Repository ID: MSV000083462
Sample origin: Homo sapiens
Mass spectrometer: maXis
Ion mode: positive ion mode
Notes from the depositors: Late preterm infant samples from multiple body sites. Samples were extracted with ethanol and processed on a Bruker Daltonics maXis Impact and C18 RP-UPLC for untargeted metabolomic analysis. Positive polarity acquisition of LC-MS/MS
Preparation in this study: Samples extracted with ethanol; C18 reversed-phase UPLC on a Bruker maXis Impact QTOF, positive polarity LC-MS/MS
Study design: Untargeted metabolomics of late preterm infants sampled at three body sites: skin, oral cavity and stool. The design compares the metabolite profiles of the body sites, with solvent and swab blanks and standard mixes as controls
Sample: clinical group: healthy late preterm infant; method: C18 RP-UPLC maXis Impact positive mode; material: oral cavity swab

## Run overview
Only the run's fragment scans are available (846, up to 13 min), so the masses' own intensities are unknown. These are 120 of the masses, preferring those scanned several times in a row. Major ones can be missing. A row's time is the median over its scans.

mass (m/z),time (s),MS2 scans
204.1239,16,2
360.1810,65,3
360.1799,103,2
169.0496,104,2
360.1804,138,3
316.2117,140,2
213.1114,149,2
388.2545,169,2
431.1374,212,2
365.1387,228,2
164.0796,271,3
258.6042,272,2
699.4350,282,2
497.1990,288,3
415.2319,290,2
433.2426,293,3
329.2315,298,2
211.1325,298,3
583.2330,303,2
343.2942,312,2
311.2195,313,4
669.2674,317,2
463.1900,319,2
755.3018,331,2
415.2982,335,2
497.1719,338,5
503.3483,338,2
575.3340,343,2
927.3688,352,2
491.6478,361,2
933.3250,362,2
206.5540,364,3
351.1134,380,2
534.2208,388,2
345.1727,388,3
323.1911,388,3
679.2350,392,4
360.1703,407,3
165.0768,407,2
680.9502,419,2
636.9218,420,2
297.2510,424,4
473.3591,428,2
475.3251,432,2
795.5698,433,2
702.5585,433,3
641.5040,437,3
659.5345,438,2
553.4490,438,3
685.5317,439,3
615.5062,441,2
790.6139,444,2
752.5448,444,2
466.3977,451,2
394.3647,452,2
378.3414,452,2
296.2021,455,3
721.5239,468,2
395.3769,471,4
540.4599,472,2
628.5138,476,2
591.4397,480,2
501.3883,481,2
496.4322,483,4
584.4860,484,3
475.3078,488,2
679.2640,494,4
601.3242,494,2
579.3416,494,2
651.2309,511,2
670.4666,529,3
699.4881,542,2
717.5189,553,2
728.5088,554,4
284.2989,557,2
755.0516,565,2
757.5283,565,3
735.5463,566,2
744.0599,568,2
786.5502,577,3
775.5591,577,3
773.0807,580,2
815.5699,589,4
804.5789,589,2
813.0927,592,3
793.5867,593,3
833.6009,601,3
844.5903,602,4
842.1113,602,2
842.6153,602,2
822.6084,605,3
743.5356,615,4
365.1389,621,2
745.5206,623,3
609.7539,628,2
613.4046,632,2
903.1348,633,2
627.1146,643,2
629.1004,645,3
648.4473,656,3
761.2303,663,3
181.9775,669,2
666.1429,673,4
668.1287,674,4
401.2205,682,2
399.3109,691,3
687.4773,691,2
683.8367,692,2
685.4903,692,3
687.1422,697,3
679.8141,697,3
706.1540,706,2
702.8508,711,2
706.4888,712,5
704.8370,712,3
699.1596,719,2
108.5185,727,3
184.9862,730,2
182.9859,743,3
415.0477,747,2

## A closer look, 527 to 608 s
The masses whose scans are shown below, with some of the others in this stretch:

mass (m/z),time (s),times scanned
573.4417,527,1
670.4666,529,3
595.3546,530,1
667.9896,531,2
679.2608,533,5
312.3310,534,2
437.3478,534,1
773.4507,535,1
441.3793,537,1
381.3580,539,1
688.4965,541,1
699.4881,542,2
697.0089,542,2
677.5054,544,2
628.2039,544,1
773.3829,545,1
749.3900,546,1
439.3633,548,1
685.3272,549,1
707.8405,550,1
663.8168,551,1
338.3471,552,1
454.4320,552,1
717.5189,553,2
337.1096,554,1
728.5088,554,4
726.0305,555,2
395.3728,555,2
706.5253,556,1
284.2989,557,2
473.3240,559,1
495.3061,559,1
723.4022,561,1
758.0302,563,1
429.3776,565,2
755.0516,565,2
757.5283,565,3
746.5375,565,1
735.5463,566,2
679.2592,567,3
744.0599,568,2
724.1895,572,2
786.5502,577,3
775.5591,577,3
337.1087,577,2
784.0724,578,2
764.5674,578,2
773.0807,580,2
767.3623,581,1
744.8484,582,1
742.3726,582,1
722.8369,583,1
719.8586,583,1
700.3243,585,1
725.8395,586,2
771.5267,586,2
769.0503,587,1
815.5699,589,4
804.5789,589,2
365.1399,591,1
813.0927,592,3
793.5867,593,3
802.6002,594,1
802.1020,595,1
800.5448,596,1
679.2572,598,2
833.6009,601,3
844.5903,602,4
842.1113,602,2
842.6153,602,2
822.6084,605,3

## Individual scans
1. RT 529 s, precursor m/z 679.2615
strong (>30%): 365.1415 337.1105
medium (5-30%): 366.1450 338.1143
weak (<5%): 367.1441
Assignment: Ranked ion formulas (unconfirmed): C33H43O15+ 0.38. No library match.

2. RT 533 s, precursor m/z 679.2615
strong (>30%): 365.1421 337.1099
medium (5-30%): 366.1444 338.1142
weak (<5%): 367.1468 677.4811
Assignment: Ranked ion formulas (unconfirmed): C33H43O15+ 0.40. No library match.

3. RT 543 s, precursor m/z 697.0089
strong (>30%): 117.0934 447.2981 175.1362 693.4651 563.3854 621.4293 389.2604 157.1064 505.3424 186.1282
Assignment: By mass alone: 117.0934 C6H13O2+. No formula scored well. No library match.

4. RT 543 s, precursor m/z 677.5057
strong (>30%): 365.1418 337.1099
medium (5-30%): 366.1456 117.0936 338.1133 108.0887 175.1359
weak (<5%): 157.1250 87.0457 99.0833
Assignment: Tentative composition C37H70N2NaO7+. This scan alone may not settle the call.

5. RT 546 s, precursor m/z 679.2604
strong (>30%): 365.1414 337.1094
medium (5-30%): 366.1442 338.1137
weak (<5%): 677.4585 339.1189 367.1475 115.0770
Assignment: Ranked ion formulas (unconfirmed): C33H43O15+ 0.50. Top candidate: [M+H]+ of C33H42O15. If C33H43O15+: peaks explained: 365.1414 C22H21O5+, 337.1094 C20H17O5+. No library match.

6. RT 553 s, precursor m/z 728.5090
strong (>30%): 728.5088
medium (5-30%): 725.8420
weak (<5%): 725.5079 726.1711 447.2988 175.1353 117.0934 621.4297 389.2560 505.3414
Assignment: By mass alone: 117.0934 C6H13O2+. No formula scored well. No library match.

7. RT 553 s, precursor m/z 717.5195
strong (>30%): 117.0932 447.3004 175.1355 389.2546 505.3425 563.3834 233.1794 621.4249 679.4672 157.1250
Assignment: By mass alone: 157.1250 C9H17O2+, 117.0932 C6H13O2+. No formula scored well. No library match.

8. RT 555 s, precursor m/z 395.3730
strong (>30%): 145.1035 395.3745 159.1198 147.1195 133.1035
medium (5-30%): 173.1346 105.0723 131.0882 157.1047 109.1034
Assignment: By mass alone: 109.1034 C8H13+. No formula scored well. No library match.

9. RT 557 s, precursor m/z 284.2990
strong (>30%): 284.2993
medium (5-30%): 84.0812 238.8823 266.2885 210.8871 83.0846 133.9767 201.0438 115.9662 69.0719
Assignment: C18H38NO+; most likely C18H37NO as [M+H]+. No structure assigned.

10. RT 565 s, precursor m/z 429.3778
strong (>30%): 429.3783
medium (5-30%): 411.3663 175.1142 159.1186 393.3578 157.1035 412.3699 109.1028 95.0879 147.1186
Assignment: [M+H]+ of C29H48O2; a weak lead is CCC(CCC(C)C1CCC2C3C(=O)C=C4CC(O)CCC4(C)C3CCC12C)C(C)C or something close to it. Class: Steroids and steroid derivatives.
Candidates for C29H48O2 [M+H]+, with the chance of each:
- CCC(CCC(C)C1CCC2C3C(=O)C=C4CC(O)CCC4(C)C3CCC12C)C(C)C, p=35%
- CCC(CCC(C)C1CCC2C3C(C=O)=C4CC(O)CCC4(C)C3CCC12C)C(C)C, p=7%
- Stigmastane-3,6-dione, CCC(CCC(C)C1CCC2C3CC(=O)C4CC(=O)CCC4(C)C3CCC12C)C(C)C, p=5%
- other, p=53%
Peak assignments:
- 429.3783 precursor
- 411.3663 C29H47O+ loss of H2O
- 393.3578 C29H45+ loss of 2 H2O
- 175.1142 C12H15O+
- 159.1186 C12H15+
- 157.1035 C12H13+
- 147.1186 C11H15+
- 109.1028 C8H13+
- 95.0879 C7H11+

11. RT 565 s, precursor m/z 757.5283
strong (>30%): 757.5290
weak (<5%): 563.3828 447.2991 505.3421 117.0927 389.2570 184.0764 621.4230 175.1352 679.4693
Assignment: Tentative composition C42H75N2NaO6P+. This ion alone may not settle the call.
Peak assignments:
- 757.5290 precursor
- 117.0927 C6H13O2+

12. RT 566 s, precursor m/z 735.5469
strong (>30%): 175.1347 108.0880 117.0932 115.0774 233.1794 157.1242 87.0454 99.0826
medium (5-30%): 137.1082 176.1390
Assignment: Tentative composition C42H76N2O6P+. This scan alone may not settle the call.
Peak assignments:
- 157.1242 C9H17O2+
- 117.0932 C6H13O2+
- 115.0774 C6H11O2+
- 99.0826 C6H11O+
- 87.0454 C4H7O2+

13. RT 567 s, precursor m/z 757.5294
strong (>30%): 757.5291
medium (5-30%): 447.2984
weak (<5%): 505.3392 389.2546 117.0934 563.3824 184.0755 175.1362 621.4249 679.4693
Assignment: Tentative composition C42H75N2NaO6P+. This ion alone may not settle the call.
Peak assignments:
- 757.5291 precursor
- 117.0934 C6H13O2+

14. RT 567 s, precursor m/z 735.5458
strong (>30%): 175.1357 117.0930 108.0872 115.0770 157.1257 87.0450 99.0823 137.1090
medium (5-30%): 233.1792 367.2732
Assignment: Tentative composition C42H76N2O6P+. This scan alone may not settle the call.
Peak assignments:
- 117.0930 C6H13O2+
- 115.0770 C6H11O2+
- 99.0823 C6H11O+
- 87.0450 C4H7O2+

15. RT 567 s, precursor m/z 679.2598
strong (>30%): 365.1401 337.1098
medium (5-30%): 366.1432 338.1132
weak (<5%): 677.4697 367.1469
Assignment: Ranked ion formulas (unconfirmed): C33H43O15+ 0.48. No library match.

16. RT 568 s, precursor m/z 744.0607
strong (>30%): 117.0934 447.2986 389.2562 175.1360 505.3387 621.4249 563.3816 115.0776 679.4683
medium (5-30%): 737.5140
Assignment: By mass alone: 117.0934 C6H13O2+, 115.0776 C6H11O2+. No formula scored well. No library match.

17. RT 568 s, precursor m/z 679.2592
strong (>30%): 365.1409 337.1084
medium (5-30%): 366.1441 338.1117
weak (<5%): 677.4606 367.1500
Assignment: Ranked ion formulas (unconfirmed): C33H43O15+ 0.32. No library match.

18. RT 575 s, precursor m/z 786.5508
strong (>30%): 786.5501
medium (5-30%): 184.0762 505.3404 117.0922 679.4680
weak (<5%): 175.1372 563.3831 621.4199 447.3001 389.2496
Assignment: Tentative composition C44H78NNaO7P+. This ion alone may not settle the call.
Peak assignments:
- 786.5501 precursor
- 117.0922 C6H13O2+

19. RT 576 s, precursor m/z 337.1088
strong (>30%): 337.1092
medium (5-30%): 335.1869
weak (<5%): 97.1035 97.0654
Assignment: Tentative composition C18H18NaO5+. This scan alone may not settle the call.
Peak assignments:
- 337.1092 precursor
- 97.1035 C7H13+
- 97.0654 C6H9O+

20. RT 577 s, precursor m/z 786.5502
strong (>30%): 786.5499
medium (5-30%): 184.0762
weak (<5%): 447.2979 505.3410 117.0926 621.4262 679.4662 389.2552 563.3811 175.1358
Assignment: Tentative composition C44H78NNaO7P+. This ion alone may not settle the call.
Peak assignments:
- 786.5499 precursor
- 117.0926 C6H13O2+

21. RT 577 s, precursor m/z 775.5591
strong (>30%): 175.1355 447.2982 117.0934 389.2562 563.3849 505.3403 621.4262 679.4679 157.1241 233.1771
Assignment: By mass alone: 117.0934 C6H13O2+. No formula scored well. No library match.

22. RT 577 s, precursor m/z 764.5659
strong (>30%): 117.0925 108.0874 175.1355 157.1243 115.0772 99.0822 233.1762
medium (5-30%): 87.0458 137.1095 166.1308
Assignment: A weak lead: PC O-36:6, C44H78NO7P, [M+H]+. This scan alone may not settle the call.
Peak assignments:
- 233.1762 C12H25O4+
- 175.1355 C9H19O3+
- 157.1243 C9H17O2+
- 117.0925 C6H13O2+
- 115.0772 C6H11O2+
- 99.0822 C6H11O+
- 87.0458 C4H7O2+

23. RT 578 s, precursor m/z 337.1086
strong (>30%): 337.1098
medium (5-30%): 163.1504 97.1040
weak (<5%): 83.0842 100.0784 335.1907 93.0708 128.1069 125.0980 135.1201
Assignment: Tentative composition C18H18NaO5+. This scan alone may not settle the call.

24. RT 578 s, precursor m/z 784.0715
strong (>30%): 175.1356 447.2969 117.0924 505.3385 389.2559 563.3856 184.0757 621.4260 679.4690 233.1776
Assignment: No formula scored well. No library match.

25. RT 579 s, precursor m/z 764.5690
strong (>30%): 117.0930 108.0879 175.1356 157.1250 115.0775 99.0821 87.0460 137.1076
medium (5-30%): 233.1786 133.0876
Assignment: A weak lead: PC O-36:6, C44H78NO7P, [M+H]+. This scan alone may not settle the call.
Peak assignments:
- 175.1356 C9H19O3+
- 117.0930 C6H13O2+
- 115.0775 C6H11O2+
- 99.0821 C6H11O+
- 87.0460 C4H7O2+

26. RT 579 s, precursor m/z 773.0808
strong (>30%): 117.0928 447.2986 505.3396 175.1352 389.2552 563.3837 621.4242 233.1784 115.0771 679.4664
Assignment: No formula scored well. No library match.

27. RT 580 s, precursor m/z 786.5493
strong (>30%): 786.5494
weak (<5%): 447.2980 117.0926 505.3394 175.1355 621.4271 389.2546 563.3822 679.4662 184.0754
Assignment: Appears at about the same time as scan 22, and the two masses fit one molecule, C44H78NO7P, as [M+H]+ there and [M+Na]+ here. So this ion is probably C44H78NNaO7P+.
Peak assignments:
- 786.5494 precursor
- 175.1355 C9H19O3+
- 117.0926 C6H13O2+

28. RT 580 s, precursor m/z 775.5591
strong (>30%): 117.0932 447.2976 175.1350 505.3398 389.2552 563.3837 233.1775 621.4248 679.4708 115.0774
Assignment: By mass alone: 117.0932 C6H13O2+. No formula scored well. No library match.

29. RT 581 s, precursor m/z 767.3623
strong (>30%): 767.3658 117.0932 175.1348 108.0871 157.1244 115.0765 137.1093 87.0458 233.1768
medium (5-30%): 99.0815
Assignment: By mass alone: 137.1093 C8H13N2+, 117.0932 C6H13O2+, 87.0458 C4H7O2+. No formula scored well. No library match.

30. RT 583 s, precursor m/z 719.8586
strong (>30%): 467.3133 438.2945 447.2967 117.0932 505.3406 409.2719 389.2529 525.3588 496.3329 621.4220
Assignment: By mass alone: 117.0932 C6H13O2+. No formula scored well. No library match.

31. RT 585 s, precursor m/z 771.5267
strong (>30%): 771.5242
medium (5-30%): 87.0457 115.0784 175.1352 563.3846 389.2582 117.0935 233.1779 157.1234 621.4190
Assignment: By mass alone: 117.0935 C6H13O2+, 87.0457 C4H7O2+. No formula scored well. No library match.

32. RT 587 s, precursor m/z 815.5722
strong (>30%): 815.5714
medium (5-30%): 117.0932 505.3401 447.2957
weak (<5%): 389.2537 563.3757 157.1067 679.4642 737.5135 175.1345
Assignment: By mass alone: 117.0932 C6H13O2+. No formula scored well. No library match.

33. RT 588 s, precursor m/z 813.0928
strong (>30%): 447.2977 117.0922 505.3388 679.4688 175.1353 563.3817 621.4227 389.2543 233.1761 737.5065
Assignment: No formula scored well. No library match.

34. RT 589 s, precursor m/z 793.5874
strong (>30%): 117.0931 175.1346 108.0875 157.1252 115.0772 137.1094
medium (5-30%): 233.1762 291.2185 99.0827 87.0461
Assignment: By mass alone: 137.1094 C8H13N2+, 99.0827 C6H11O+, 87.0461 C4H7O2+. No formula scored well. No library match.

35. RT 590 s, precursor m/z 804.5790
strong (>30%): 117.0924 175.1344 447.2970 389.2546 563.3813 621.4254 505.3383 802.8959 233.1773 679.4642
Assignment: No formula scored well. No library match.

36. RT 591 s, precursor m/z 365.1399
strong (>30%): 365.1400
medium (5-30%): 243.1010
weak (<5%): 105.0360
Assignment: Tentative composition C20H22NaO5+. This scan alone may not settle the call.

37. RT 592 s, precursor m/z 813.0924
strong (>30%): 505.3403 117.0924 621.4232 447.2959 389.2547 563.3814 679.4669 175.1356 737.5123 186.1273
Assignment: No formula scored well. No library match.

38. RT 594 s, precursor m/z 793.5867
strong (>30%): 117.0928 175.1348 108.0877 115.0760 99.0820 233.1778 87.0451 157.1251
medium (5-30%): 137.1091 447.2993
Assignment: By mass alone: 137.1091 C8H13N2+, 87.0451 C4H7O2+. No formula scored well. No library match.

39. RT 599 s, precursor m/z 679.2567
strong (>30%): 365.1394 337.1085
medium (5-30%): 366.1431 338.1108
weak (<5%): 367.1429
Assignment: Ranked ion formulas (unconfirmed): C33H43O15+ 0.20; C28H43N2O17+ 0.09. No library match.

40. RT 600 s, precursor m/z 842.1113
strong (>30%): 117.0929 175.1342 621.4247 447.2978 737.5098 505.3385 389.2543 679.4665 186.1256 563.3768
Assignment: No formula scored well. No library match.

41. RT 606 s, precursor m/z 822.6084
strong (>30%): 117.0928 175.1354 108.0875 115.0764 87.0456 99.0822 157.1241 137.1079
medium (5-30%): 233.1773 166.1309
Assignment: By mass alone: 87.0456 C4H7O2+. No formula scored well. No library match.

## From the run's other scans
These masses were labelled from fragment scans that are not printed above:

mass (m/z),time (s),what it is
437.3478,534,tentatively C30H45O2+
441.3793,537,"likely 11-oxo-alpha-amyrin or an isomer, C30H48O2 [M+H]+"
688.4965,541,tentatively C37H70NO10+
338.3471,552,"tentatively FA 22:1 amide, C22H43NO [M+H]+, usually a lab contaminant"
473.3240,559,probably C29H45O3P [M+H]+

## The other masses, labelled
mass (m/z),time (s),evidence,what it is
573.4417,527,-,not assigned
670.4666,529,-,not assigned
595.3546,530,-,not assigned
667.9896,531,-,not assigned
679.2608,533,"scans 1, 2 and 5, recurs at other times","not assigned (perhaps background, or a peak's tail)"
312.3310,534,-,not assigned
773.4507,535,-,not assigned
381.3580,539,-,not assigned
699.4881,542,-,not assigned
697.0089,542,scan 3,not assigned
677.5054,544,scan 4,tentatively C37H70N2NaO7+
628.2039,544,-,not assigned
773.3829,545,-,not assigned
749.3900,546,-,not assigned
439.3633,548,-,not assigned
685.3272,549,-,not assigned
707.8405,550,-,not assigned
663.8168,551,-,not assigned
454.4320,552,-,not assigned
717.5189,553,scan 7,not assigned
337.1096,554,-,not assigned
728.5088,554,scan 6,not assigned
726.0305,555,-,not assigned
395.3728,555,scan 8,not assigned
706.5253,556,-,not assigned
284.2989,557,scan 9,probably C18H37NO [M+H]+
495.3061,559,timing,probably [M+Na]+ of the molecule that gives 473.3240 (C29H45O3P)
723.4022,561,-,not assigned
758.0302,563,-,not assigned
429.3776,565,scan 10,"tentatively CCC(CCC(C)C1CCC2C3C(=O)C=C4CC(O)CCC4(C)C3CCC12C)C(C)C or an isomer, C29H48O2 [M+H]+"
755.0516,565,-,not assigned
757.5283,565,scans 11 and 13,tentatively C42H75N2NaO6P+
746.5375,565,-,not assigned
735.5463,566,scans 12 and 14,tentatively C42H76N2O6P+
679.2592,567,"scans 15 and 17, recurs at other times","not assigned (perhaps background, or a peak's tail)"
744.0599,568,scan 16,not assigned
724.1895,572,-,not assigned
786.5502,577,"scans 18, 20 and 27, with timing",probably [M+Na]+ of the molecule that gives 764.5674 (tentatively PC O-36:6)
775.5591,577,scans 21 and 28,not assigned
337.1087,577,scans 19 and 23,tentatively C18H18NaO5+
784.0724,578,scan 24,not assigned
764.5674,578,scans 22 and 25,"tentatively PC O-36:6, C44H78NO7P [M+H]+"
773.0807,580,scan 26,not assigned
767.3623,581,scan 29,not assigned
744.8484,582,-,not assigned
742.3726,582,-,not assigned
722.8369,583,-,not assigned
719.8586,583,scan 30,not assigned
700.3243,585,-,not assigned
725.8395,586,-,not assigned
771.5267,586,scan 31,not assigned
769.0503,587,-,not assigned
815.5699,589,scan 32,not assigned
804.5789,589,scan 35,not assigned
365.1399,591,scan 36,tentatively C20H22NaO5+
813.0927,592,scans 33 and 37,not assigned
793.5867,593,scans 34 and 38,not assigned
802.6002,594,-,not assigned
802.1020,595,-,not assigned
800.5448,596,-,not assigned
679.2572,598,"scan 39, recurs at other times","not assigned (perhaps background, or a peak's tail)"
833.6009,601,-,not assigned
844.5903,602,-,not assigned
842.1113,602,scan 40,not assigned
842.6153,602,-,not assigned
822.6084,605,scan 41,not assigned

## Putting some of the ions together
- At 559 s, 2 masses probably come from one molecule, C29H45O3P: 473.3240 [M+H]+ and 495.3061 [M+Na]+.
- At 578 s, 2 masses probably come from one molecule, tentatively PC O-36:6 (C44H78NO7P): 764.5674 [M+H]+ and 786.5502 [M+Na]+.